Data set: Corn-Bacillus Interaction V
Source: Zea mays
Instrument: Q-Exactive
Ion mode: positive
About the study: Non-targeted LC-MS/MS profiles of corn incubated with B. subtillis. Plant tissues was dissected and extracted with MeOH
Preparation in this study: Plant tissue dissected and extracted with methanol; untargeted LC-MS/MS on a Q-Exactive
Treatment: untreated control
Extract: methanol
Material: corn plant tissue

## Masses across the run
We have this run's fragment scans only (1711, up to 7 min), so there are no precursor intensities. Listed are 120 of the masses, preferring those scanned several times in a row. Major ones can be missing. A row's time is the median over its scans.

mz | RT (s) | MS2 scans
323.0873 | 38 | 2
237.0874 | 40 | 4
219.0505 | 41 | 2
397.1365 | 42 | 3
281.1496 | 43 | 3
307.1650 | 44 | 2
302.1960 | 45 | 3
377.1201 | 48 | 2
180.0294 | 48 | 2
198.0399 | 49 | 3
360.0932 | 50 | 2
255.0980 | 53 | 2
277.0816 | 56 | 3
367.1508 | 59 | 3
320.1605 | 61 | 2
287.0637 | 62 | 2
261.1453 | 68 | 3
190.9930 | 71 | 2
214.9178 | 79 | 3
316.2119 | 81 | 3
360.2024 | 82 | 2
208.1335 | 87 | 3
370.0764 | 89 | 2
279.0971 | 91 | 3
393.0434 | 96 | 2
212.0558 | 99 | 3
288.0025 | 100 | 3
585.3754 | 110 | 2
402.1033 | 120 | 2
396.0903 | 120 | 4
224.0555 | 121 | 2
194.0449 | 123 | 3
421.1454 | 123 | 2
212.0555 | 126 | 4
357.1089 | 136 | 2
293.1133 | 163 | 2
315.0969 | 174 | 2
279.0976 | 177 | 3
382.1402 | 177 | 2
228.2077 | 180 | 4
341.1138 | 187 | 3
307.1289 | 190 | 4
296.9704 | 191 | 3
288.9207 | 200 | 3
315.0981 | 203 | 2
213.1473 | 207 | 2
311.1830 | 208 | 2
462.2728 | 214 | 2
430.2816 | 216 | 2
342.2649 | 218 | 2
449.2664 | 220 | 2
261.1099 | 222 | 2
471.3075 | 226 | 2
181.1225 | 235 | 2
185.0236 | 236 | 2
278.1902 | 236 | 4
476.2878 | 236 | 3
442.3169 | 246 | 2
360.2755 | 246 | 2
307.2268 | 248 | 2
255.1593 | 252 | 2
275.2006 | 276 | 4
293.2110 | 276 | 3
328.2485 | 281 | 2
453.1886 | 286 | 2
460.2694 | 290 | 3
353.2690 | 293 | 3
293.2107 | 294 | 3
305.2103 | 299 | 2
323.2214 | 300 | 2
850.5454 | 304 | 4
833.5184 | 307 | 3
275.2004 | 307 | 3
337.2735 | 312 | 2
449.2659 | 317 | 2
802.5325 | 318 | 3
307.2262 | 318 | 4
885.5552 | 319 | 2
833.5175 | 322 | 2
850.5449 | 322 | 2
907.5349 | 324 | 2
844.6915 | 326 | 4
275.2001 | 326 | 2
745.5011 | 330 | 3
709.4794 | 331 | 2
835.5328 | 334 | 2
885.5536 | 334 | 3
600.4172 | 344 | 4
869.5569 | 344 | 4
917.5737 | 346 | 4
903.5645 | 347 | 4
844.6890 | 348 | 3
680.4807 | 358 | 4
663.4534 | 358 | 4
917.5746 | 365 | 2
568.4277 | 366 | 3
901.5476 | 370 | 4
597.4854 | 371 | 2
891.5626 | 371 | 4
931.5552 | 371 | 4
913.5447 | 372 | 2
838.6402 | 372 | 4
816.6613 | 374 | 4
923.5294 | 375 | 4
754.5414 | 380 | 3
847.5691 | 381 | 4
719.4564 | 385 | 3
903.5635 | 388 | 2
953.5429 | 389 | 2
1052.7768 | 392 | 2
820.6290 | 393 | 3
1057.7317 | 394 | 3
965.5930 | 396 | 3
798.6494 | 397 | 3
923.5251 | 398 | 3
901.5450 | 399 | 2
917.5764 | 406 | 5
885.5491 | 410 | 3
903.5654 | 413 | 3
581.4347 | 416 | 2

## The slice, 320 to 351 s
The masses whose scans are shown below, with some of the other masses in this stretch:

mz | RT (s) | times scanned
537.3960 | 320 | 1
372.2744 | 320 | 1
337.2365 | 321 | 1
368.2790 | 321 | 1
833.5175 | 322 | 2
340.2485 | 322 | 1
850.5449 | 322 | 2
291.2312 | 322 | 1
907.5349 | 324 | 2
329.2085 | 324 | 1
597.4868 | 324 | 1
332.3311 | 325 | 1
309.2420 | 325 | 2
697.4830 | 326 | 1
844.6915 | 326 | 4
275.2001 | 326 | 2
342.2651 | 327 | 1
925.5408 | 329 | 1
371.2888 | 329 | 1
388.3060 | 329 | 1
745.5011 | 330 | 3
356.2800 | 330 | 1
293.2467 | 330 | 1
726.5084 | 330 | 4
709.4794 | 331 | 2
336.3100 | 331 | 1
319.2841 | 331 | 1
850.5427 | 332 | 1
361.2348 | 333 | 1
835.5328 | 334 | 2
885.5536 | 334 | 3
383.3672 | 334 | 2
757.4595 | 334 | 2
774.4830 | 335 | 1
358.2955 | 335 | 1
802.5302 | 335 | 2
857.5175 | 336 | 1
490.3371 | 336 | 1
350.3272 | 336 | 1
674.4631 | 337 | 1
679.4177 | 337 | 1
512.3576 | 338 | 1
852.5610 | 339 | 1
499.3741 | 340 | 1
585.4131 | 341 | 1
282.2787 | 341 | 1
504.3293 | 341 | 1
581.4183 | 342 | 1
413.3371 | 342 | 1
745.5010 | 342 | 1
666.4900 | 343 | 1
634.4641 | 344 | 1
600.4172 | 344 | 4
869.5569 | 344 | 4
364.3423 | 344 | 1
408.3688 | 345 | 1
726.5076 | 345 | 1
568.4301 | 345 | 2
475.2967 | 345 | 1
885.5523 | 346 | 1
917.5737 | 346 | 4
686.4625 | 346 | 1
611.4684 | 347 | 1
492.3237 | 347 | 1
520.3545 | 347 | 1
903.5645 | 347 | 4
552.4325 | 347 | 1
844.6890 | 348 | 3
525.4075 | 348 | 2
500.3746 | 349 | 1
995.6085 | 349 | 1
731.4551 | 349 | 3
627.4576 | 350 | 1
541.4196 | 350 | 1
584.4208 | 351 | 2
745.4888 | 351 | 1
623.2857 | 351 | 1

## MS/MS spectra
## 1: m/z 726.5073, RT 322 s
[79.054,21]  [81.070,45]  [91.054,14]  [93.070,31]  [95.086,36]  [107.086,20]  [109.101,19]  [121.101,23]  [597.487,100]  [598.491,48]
[M+NH4]+ of C40H69O8P; a weak lead is CCC=CCC=CCC=CCCCCCCCC(=O)OC(COC(=O)CCCCCCCC=CCC=CCCCCC)COP(=O)(O)OC or something close to it. Estimated probability 0.65.
Assigned peaks: 121.101: C9H13+; 109.101: C8H13+; 107.086: C8H11+; 95.086: C7H11+; 93.070: C7H9+; 91.054: C7H7+; 81.070: C6H9+; 79.054: C6H7+

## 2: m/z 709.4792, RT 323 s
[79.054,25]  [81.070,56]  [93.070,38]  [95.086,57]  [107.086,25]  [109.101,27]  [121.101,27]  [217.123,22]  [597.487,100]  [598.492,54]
Composition C38H71NaO8P+; not identified further. Estimated probability 0.94.
Assigned peaks: 598.492: C37H67NaO4+•; 217.123: C14H17O2+; 121.101: C9H13+; 109.101: C8H13+; 107.086: C8H11+; 95.086: C7H11+; 93.070: C7H9+; 81.070: C6H9+; 79.054: C6H7+

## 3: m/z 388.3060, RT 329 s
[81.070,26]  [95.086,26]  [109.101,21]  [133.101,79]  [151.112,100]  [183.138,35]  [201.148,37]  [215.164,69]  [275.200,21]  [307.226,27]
Likely formula C21H38O5 ([M+NH4]+, ion C21H42NO5+). Estimated probability 0.81.
Assigned peaks: 307.226: C19H31O3+; 275.200: C18H27O2+; 215.164: C12H23O3+; 201.148: C11H21O3+; 183.138: C11H19O2+; 151.112: C10H15O+; 133.101: C10H13+; 109.101: C8H13+; 95.086: C7H11+; 81.070: C6H9+

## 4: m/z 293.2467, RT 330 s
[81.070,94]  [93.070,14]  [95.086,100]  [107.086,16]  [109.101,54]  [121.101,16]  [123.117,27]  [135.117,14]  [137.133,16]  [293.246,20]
Tentatively the lipid FA 18:3 methyl ester (C19H32O2, [M+H]+). Estimated probability 0.54.
Assigned peaks: 293.246: C19H33O2+ (precursor); 137.133: C10H17+; 135.117: C10H15+; 123.117: C9H15+; 121.101: C9H13+; 109.101: C8H13+; 107.086: C8H11+; 95.086: C7H11+; 93.070: C7H9+; 81.070: C6H9+

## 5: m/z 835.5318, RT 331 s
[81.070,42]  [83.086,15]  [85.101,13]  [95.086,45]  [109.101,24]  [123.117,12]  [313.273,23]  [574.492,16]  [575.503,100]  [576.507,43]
Likely formula C43H79O13P ([M+H]+, ion C43H80O13P+). Estimated probability 0.86.
Assigned peaks: 575.503: C37H67O4+; 313.273: C19H37O3+; 123.117: C9H15+; 109.101: C8H13+; 95.086: C7H11+; 85.101: C6H13+; 83.086: C6H11+; 81.070: C6H9+

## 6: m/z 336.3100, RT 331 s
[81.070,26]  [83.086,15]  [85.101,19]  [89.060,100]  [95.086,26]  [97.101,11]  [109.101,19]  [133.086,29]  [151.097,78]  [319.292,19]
[M+NH4]+ of C18H38O4; probably Triethylene Glycol Monododecyl Ether, CCCCCCCCCCCCOCCOCCOCCO or a near isomer. Estimated probability 0.78.
Assigned peaks: 151.097: C6H15O4+; 109.101: C8H13+; 97.101: C7H13+; 95.086: C7H11+; 85.101: C6H13+; 83.086: C6H11+; 81.070: C6H9+

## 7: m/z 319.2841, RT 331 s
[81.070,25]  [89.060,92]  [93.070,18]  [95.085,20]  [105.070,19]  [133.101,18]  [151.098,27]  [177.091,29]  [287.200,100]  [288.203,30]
Elutes with scan 6, and together they fit one molecule, C18H38O4, as [M+NH4]+ there and [M+H]+ here. The ion is then C18H39O4+.

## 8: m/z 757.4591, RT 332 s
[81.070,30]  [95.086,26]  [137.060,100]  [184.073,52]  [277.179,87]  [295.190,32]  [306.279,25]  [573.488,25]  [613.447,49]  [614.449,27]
Fragments with one fitting formula: 95.086 C7H11+, 81.070 C6H9+.

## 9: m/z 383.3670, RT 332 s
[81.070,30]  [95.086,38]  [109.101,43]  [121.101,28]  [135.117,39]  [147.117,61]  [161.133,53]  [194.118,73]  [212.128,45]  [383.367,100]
Composition C28H47+; not identified further. Estimated probability 1.00.
Assigned peaks: 383.367: C28H47+ (precursor); 161.133: C12H17+; 147.117: C11H15+; 135.117: C10H15+; 121.101: C9H13+; 109.101: C8H13+; 95.086: C7H11+; 81.070: C6H9+

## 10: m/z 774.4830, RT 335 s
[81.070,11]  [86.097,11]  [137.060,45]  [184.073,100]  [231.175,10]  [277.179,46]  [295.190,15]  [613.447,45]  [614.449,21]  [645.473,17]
Fragments with one fitting formula: 86.097 C5H12N+, 81.070 C6H9+.

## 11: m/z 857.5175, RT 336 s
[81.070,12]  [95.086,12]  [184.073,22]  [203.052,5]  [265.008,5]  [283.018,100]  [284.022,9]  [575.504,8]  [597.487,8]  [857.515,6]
Comes out with scan 5, and together they fit one molecule, C43H79O13P, as [M+H]+ there and [M+Na]+ here. [M+Na]+ of PI 34:2, C43H79O13P. Estimated probability 0.95.
Assigned peaks: 857.515: C43H79NaO13P+ (precursor); 283.018: C6H13NaO9P+; 265.008: C6H11NaO8P+; 203.052: C6H12NaO6+; 95.086: C7H11+; 81.070: C6H9+

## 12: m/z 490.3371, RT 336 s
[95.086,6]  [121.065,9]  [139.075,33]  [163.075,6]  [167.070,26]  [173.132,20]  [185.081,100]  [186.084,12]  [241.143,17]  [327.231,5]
Likely formula C25H44O8 ([M+NH4]+, ion C25H48NO8+). Estimated probability 0.90.
Assigned peaks: 327.231: C22H31O2+; 241.143: C13H21O4+; 185.081: C9H13O4+; 173.132: C13H17+; 167.070: C9H11O3+; 163.075: C10H11O2+; 139.075: C8H11O2+; 121.065: C8H9O+; 95.086: C7H11+

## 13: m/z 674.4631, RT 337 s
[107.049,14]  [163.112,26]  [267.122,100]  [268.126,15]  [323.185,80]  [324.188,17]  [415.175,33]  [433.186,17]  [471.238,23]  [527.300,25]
[M+NH4]+ of C39H60O8, probably CC(C)(C)c1cc(CCC(=O)OCC(CO)(CO)COC(=O)CCc2cc(C(C)(C)C)c(O)c(C(C)(C)C)c2)cc(C(C)(C)C)c1O. Estimated probability 0.76.
Structure candidates for C39H60O8 [M+NH4]+, most likely first: 0.76 CC(C)(C)c1cc(CCC(=O)OCC(CO)(CO)COC(=O)CCc2cc(C(C)(C)C)c(O)c(C(C)(C)C)c2)cc(C(C)(C)C)c1O; 0.24 none of these
Assigned peaks: 433.186: C23H29O8+; 323.185: C18H27O5+; 267.122: C14H19O5+; 163.112: C11H15O+; 107.049: C7H7O+ hydroxybenzyl

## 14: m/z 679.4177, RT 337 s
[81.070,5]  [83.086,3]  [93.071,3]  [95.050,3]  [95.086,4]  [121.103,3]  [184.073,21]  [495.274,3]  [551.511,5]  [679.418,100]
Comes out with scan 13, and the two masses fit one molecule, C39H60O8, as [M+NH4]+ there and [M+Na]+ here. From this scan alone: Fragments with one fitting formula: 95.086 C7H11+, 95.050 C6H7O+, 93.071 C7H9+, 83.086 C6H11+, 81.070 C6H9+.

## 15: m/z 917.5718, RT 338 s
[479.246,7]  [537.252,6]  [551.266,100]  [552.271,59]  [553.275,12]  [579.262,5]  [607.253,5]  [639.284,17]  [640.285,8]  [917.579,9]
Best ion formula, uncertain: C56H77N4O7+. Estimated probability 0.68.
Structure candidates for C56H76N4O7 [M+H]+, most likely first: 0.17 C=Cc1c(C)c2cc3nc(c4c5nc(cc6[nH]c(cc1[nH]2)c(C)c6CC)C(C)=C5C(=O)OC4(OC)C(=O)OC)C(CCC(=O)OCC=C(C)CCCC(C)CCCC(C)CCCC(C)C)C3C; 0.06 C=Cc1c2[nH]c(c1C)C=C1N=C(C(=C(O)C(=O)OC)C3=NC(=CC4=NC(=C2)C(C)=C4CC)C(C)=C3C(=O)OC)C(CCC(=O)OCC=C(C)CCCC(C)CCCC(C)CCCC(C)C)C1C; 0.77 none of these
Assigned peaks: 917.579: C56H77N4O7+ (precursor); 639.284: C36H39N4O7+; 607.253: C35H35N4O6+; 579.262: C34H35N4O5+; 551.266: C33H35N4O4+; 537.252: C32H33N4O4+

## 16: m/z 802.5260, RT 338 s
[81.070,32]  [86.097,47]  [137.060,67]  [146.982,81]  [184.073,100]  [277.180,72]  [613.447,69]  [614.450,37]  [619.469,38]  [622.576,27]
Fragments with one fitting formula: 86.097 C5H12N+, 81.070 C6H9+.

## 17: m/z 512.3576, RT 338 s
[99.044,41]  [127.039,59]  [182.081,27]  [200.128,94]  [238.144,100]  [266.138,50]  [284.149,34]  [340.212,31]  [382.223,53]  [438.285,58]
Best ion formula, uncertain: C28H50NO7+. Estimated probability 0.64.
Assigned peaks: 438.285: C24H40NO6+; 382.223: C20H32NO6+; 340.212: C18H30NO5+; 284.149: C14H22NO5+; 266.138: C14H20NO4+; 238.144: C13H20NO3+; 200.128: C10H18NO3+; 182.081: C9H12NO3+; 127.039: C6H7O3+; 99.044: C5H7O2+

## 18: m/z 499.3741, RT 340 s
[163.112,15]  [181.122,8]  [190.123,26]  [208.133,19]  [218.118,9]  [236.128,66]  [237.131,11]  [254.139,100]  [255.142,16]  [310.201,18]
Best ion formula, uncertain: C27H51N2O6+. Estimated probability 0.61.
Assigned peaks: 310.201: C17H28NO4+; 254.139: C13H20NO4+; 236.128: C13H18NO3+; 218.118: C13H16NO2+; 208.133: C12H18NO2+; 190.123: C12H16NO+; 181.122: C11H17O2+; 163.112: C11H15O+

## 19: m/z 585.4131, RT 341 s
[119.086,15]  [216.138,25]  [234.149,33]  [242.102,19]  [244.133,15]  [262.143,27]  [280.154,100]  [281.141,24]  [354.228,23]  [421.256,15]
Candidate ion formulas, none certain: C31H57N2O8+, score 0.11. Fragments with one fitting formula: 119.086 C9H11+.

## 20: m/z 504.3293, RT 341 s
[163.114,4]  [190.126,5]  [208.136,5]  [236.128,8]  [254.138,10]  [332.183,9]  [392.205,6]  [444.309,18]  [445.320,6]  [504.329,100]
Best ion formula, uncertain: C27H47NNaO6+. Estimated probability 0.61.
Assigned peaks: 504.329: C27H47NNaO6+ (precursor); 444.309: C25H43NNaO4+; 392.205: C19H31NNaO6+; 332.183: C17H27NNaO4+; 236.128: C13H18NO3+

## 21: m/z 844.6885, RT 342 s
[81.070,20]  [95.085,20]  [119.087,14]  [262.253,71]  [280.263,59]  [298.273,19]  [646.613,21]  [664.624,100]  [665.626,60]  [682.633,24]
Tentatively the lipid HexCer 42:1;O4 (C48H93NO10, [M+H]+). Estimated probability 0.61.
Assigned peaks: 682.633: C42H84NO5+; 665.626: C46H81O2+; 664.624: C42H82NO4+; 646.613: C42H80NO3+; 298.273: C18H36NO2+; 280.263: C18H34NO+; 262.253: C18H32N+; 95.085: C7H11+; 81.070: C6H9+

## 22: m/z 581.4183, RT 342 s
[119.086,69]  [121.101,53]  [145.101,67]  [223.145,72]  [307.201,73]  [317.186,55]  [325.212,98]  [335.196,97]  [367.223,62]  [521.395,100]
Candidate ion formulas, none certain: C32H57N2O7+, score 0.18. Neutral losses: C2H4O2 to 521.395. Fragments with one fitting formula: 145.101 C11H13+, 121.101 C9H13+, 119.086 C9H11+.

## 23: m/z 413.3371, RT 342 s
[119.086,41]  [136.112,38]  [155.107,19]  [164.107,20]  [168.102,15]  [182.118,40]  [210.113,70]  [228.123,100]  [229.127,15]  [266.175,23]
Best ion formula, uncertain: C23H45N2O4+. This scan alone may not settle the call. Estimated probability 0.76.
Assigned peaks: 228.123: C11H18NO4+; 210.113: C11H16NO3+; 182.118: C10H16NO2+; 168.102: C9H14NO2+; 164.107: C10H14NO+; 155.107: C9H15O2+; 136.112: C9H14N+; 119.086: C9H11+

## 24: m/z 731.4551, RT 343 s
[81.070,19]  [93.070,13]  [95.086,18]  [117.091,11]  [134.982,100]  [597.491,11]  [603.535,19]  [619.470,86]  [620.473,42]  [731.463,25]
Fragments with one fitting formula: 95.086 C7H11+, 93.070 C7H9+, 81.070 C6H9+.

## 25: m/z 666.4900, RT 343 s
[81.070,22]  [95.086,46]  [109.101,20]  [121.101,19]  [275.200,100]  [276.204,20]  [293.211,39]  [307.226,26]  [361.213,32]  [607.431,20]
Fragments with one fitting formula: 121.101 C9H13+, 109.101 C8H13+, 95.086 C7H11+, 81.070 C6H9+.

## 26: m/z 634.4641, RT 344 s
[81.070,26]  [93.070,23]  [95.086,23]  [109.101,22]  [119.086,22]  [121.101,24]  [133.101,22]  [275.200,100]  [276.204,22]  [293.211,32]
Best ion formula, uncertain: C37H64NO7+. Estimated probability 0.60.
Assigned peaks: 293.211: C18H29O3+; 275.200: C18H27O2+; 133.101: C10H13+; 121.101: C9H13+; 119.086: C9H11+; 109.101: C8H13+; 95.086: C7H11+; 93.070: C7H9+; 81.070: C6H9+

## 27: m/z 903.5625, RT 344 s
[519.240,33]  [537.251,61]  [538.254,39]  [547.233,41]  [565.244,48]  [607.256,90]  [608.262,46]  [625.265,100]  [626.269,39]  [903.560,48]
Best ion formula, uncertain: C55H75N4O7+. Estimated probability 0.66.
Structure candidates for C55H74N4O7 [M+H]+, most likely first: 0.14 C=Cc1c(C)c2cc3nc(c4c5nc(cc6[nH]c(cc1[nH]2)c(C)c6CC)C(C)=C5C(=O)OC4(O)C(=O)OC)C(CCC(=O)OCC=C(C)CCCC(C)CCCC(C)CCCC(C)C)C3C; 0.05 C=Cc1c(C)c2cc3nc(c4c5nc(cc6[nH]c(cc1[nH]2)c(C)c6CC)C(C)=C5C1(O)OOC41C(=O)OC)C(CCC(=O)OCC=C(C)CCCC(C)CCCC(C)CCCC(C)C)C3C; 0.81 none of these
Assigned peaks: 903.560: C55H75N4O7+ (precursor); 625.265: C35H37N4O7+; 608.262: C37H38NO7+; 607.256: C35H35N4O6+; 565.244: C33H33N4O5+; 547.233: C33H31N4O4+; 538.254: C29H36N3O7+; 537.251: C32H33N4O4+

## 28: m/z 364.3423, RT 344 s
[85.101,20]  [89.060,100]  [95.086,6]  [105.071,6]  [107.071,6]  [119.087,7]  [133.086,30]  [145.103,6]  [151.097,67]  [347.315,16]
[M+NH4]+ of C20H42O4; a weak lead is 2-[2-(2-tetradecoxyethoxy)ethoxy]ethanol, CCCCCCCCCCCCCCOCCOCCOCCO or something close to it. Estimated probability 0.59.
Assigned peaks: 347.315: C20H43O4+; 151.097: C6H15O4+; 107.071: C4H11O3+; 105.071: C8H9+; 95.086: C7H11+; 85.101: C6H13+

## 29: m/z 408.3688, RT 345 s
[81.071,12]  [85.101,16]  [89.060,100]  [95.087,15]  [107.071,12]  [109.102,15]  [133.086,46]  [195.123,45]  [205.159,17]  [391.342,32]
[M+NH4]+ of C22H46O5; a weak lead is 2-[2-[2-(2-tetradecoxyethoxy)ethoxy]ethoxy]ethanol, CCCCCCCCCCCCCCOCCOCCOCCOCCO or something close to it. Estimated probability 0.65. Class: Organooxygen compounds.
Assigned peaks: 391.342: C22H47O5+; 205.159: C14H21O+; 195.123: C8H19O5+; 109.102: C8H13+; 107.071: C4H11O3+; 95.087: C7H11+; 85.101: C6H13+; 81.071: C6H9+

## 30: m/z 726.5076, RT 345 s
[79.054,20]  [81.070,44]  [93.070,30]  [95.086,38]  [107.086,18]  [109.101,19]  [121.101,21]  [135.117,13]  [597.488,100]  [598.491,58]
[M+NH4]+ of C40H69O8P; a weak lead is CCC=CCC=CCC=CCCCCCCCC(=O)OC(COC(=O)CCCCCCCC=CCC=CCCCCC)COP(=O)(O)OC or something close to it. Estimated probability 0.65.
Assigned peaks: 135.117: C10H15+; 121.101: C9H13+; 109.101: C8H13+; 107.086: C8H11+; 95.086: C7H11+; 93.070: C7H9+; 81.070: C6H9+; 79.054: C6H7+

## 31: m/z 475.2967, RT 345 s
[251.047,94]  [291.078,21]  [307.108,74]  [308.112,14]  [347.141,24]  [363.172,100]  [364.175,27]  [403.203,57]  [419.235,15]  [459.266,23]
[M+H]+ of C28H43O4P; best candidate, uncertain: bis(2,4-ditert-butylphenyl) hydrogen phosphate, CC(C)(C)c1ccc(OP(=O)(O)Oc2ccc(C(C)(C)C)cc2C(C)(C)C)c(C(C)(C)C)c1. Estimated probability 0.68. Class: Organic phosphoric acids and derivatives.
Structure candidates for C28H43O4P [M+H]+, most likely first: 0.68 bis(2,4-ditert-butylphenyl) hydrogen phosphate, CC(C)(C)c1ccc(OP(=O)(O)Oc2ccc(C(C)(C)C)cc2C(C)(C)C)c(C(C)(C)C)c1; 0.32 none of these
Assigned peaks: 459.266: C27H40O4P+; 419.235: C24H36O4P+; 403.203: C23H32O4P+; 363.172: C20H28O4P+; 347.141: C19H24O4P+; 307.108: C16H20O4P+; 291.078: C15H16O4P+; 251.047: C12H12O4P+

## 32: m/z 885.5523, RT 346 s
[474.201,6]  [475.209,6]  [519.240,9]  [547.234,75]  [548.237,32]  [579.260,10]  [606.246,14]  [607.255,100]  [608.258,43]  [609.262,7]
Likely formula C55H72N4O6 ([M+H]+, ion C55H73N4O6+). Estimated probability 0.88. Class: Tetrapyrroles and derivatives.
Assigned peaks: 607.255: C35H35N4O6+; 606.246: C35H34N4O6+•; 579.260: C34H35N4O5+; 547.234: C33H31N4O4+; 519.240: C32H31N4O3+; 474.201: C27H28N3O5+

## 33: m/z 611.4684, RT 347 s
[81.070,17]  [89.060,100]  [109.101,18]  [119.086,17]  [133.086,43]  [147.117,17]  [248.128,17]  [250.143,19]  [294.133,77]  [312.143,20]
Composition C39H63O5+; not identified further. This scan alone may not settle the call. Estimated probability 0.97.
Assigned peaks: 147.117: C11H15+; 119.086: C9H11+; 109.101: C8H13+; 81.070: C6H9+

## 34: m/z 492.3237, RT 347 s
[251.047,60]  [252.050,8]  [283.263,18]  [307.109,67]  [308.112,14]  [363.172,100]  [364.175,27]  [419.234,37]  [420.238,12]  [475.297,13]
Appears at about the same time as scan 31, and together they fit one molecule, C28H43O4P, as [M+H]+ there and [M+NH4]+ here. [M+NH4]+ of C28H43O4P; best candidate, uncertain: bis(2,4-ditert-butylphenyl) hydrogen phosphate, CC(C)(C)c1ccc(OP(=O)(O)Oc2ccc(C(C)(C)C)cc2C(C)(C)C)c(C(C)(C)C)c1. Estimated probability 0.63. Class: Organic phosphoric acids and derivatives.
Structure candidates for C28H43O4P [M+NH4]+, most likely first: 0.63 bis(2,4-ditert-butylphenyl) hydrogen phosphate, CC(C)(C)c1ccc(OP(=O)(O)Oc2ccc(C(C)(C)C)cc2C(C)(C)C)c(C(C)(C)C)c1; 0.04 bis(2,6-ditert-butylphenyl) hydrogen phosphate, CC(C)(C)c1cccc(C(C)(C)C)c1OP(=O)(O)Oc1c(C(C)(C)C)cccc1C(C)(C)C; 0.03 bis(3,5-ditert-butylphenyl) hydrogen phosphate, CC(C)(C)c1cc(OP(=O)(O)Oc2cc(C(C)(C)C)cc(C(C)(C)C)c2)cc(C(C)(C)C)c1; 0.30 none of these
Assigned peaks: 475.297: C28H44O4P+; 419.234: C24H36O4P+; 363.172: C20H28O4P+; 307.109: C16H20O4P+; 251.047: C12H12O4P+

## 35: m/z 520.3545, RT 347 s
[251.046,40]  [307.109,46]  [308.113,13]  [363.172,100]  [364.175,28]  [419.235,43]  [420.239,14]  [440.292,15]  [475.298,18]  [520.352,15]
[M+NH4]+ of C30H47O4P; best candidate, uncertain: bis(2,4-ditert-butylphenyl) ethyl phosphate, CCOP(=O)(Oc1ccc(C(C)(C)C)cc1C(C)(C)C)Oc1ccc(C(C)(C)C)cc1C(C)(C)C. Estimated probability 0.64.
Structure candidates for C30H47O4P [M+NH4]+, most likely first: 0.64 bis(2,4-ditert-butylphenyl) ethyl phosphate, CCOP(=O)(Oc1ccc(C(C)(C)C)cc1C(C)(C)C)Oc1ccc(C(C)(C)C)cc1C(C)(C)C; 0.36 none of these
Assigned peaks: 520.352: C30H51NO4P+ (precursor); 475.298: C28H44O4P+; 440.292: C24H43NO4P+; 419.235: C24H36O4P+; 363.172: C20H28O4P+; 307.109: C16H20O4P+; 251.046: C12H12O4P+

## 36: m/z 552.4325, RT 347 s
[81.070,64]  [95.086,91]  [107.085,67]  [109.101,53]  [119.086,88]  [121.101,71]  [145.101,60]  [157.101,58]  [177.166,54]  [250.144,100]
Fragments with one fitting formula: 157.101 C12H13+, 145.101 C11H13+, 121.101 C9H13+, 119.086 C9H11+, 109.101 C8H13+, 107.085 C8H11+, 95.086 C7H11+, 81.070 C6H9+.

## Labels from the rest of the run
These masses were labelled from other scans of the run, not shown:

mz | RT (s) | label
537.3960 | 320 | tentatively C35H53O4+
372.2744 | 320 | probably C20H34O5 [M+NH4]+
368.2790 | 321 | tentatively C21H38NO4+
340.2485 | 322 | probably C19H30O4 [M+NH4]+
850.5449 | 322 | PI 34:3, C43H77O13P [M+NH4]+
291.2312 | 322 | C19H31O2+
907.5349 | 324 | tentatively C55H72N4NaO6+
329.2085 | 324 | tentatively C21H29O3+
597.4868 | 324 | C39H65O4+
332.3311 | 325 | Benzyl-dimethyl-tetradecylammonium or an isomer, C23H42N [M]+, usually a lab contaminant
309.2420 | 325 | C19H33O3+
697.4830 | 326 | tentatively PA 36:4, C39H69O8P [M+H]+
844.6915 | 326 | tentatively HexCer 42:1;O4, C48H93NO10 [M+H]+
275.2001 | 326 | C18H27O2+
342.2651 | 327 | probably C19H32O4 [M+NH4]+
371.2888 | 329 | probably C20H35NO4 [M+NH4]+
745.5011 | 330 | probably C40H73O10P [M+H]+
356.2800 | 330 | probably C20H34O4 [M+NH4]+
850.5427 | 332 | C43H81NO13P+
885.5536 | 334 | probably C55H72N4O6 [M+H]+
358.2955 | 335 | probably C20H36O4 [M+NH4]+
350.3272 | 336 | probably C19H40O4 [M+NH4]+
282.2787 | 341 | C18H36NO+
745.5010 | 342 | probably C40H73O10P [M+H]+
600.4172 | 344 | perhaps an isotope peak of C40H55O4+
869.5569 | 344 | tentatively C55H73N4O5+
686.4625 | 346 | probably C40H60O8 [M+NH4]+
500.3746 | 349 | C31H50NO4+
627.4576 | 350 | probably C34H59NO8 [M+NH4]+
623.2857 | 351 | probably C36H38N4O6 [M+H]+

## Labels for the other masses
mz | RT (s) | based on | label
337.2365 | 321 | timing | probably [M+H-H2O]+ of the molecule that gives 372.2744 (C20H34O5)
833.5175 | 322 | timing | probably [M+H]+ of the molecule that gives 850.5449 (PI 34:3)
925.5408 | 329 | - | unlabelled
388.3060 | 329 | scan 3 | probably C21H38O5 [M+NH4]+
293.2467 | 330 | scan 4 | tentatively FA 18:3 methyl ester, C19H32O2 [M+H]+
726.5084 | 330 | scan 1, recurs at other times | tentatively CCC=CCC=CCC=CCCCCCCCC(=O)OC(COC(=O)CCCCCCCC=CCC=CCCCCC)COP(=O)(O)OC or an isomer, C40H69O8P [M+NH4]+ (perhaps background, or a peak's tail)
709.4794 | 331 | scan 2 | C38H71NaO8P+
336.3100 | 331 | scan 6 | likely Triethylene Glycol Monododecyl Ether or an isomer, C18H38O4 [M+NH4]+, usually a lab contaminant
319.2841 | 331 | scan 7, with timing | probably [M+H]+ of the molecule that gives 336.3100 (likely Triethylene Glycol Monododecyl Ether or an isomer), usually a lab contaminant
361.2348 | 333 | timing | probably [M+Na]+ of the molecule that gives 356.2800 (C20H34O4)
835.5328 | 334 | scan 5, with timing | probably [M+H]+ of the molecule that gives 857.5175 (PI 34:2)
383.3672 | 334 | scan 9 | C28H47+
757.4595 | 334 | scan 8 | unlabelled
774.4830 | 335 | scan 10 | unlabelled
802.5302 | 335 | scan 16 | unlabelled
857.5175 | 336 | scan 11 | PI 34:2, C43H79O13P [M+Na]+
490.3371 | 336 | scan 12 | probably C25H44O8 [M+NH4]+
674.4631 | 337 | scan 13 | likely CC(C)(C)c1cc(CCC(=O)OCC(CO)(CO)COC(=O)CCc2cc(C(C)(C)C)c(O)c(C(C)(C)C)c2)cc(C(C)(C)C)c1O, C39H60O8 [M+NH4]+, usually a lab contaminant
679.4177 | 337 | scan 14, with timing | probably [M+Na]+ of the molecule that gives 674.4631 (C39H60O8), usually a lab contaminant
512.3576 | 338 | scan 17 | tentatively C28H50NO7+
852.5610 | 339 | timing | probably [M+NH4]+ of the molecule that gives 857.5175 (PI 34:2)
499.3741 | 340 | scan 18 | tentatively C27H51N2O6+
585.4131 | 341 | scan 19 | unlabelled
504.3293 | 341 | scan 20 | tentatively C27H47NNaO6+
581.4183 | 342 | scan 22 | unlabelled
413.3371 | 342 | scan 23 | tentatively C23H45N2O4+
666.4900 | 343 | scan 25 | unlabelled
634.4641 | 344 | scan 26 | tentatively C37H64NO7+
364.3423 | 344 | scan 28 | tentatively 2-[2-(2-tetradecoxyethoxy)ethoxy]ethanol or an isomer, C20H42O4 [M+NH4]+, usually a lab contaminant
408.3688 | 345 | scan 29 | tentatively 2-[2-[2-(2-tetradecoxyethoxy)ethoxy]ethoxy]ethanol or an isomer, C22H46O5 [M+NH4]+, usually a lab contaminant
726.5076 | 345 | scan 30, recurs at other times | tentatively CCC=CCC=CCC=CCCCCCCCC(=O)OC(COC(=O)CCCCCCCC=CCC=CCCCCC)COP(=O)(O)OC or an isomer, C40H69O8P [M+NH4]+ (perhaps background, or a peak's tail)
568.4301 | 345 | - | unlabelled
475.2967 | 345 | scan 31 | tentatively bis(2,4-ditert-butylphenyl) hydrogen phosphate, C28H43O4P [M+H]+, usually a lab contaminant
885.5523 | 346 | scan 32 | probably C55H72N4O6 [M+H]+
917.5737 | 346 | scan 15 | tentatively C56H77N4O7+
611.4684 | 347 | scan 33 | probably C39H63O5+
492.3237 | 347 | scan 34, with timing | probably [M+NH4]+ of the molecule that gives 475.2967 (C28H43O4P), usually a lab contaminant
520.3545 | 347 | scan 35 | tentatively bis(2,4-ditert-butylphenyl) ethyl phosphate, C30H47O4P [M+NH4]+, usually a lab contaminant
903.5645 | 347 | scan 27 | tentatively C55H75N4O7+
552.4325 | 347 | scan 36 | unlabelled
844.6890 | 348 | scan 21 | tentatively HexCer 42:1;O4, C48H93NO10 [M+H]+
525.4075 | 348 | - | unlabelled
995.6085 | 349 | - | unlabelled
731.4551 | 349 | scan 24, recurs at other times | unlabelled (perhaps background, or a peak's tail)
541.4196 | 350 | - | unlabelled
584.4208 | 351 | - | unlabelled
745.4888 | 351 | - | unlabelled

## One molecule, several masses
- At 320 s, 2 masses probably come from one molecule, C20H34O5: 372.2744 [M+NH4]+ and 337.2365 [M+H-H2O]+.
- At 322 s, 2 masses probably come from one molecule, PI 34:3 (C43H77O13P): 850.5449 [M+NH4]+ and 833.5175 [M+H]+.
- At 330 s, 2 masses probably come from one molecule, C20H34O4: 356.2800 [M+NH4]+ and 361.2348 [M+Na]+.
- At 331 s, 2 masses probably come from one molecule, likely Triethylene Glycol Monododecyl Ether or an isomer (C18H38O4), usually a lab contaminant: 336.3100 [M+NH4]+ and 319.2841 [M+H]+.
- At 336 s, 3 masses probably come from one molecule, PI 34:2 (C43H79O13P): 857.5175 [M+Na]+, 835.5328 [M+H]+ and 852.5610 [M+NH4]+.
- At 337 s, 2 masses probably come from one molecule, likely CC(C)(C)c1cc(CCC(=O)OCC(CO)(CO)COC(=O)CCc2cc(C(C)(C)C)c(O)c(C(C)(C)C)c2)cc(C(C)(C)C)c1O (C39H60O8), usually a lab contaminant: 674.4631 [M+NH4]+ and 679.4177 [M+Na]+.
- At 345 s, 2 masses probably come from one molecule, tentatively bis(2,4-ditert-butylphenyl) hydrogen phosphate (C28H43O4P), usually a lab contaminant: 475.2967 [M+H]+ and 492.3237 [M+NH4]+.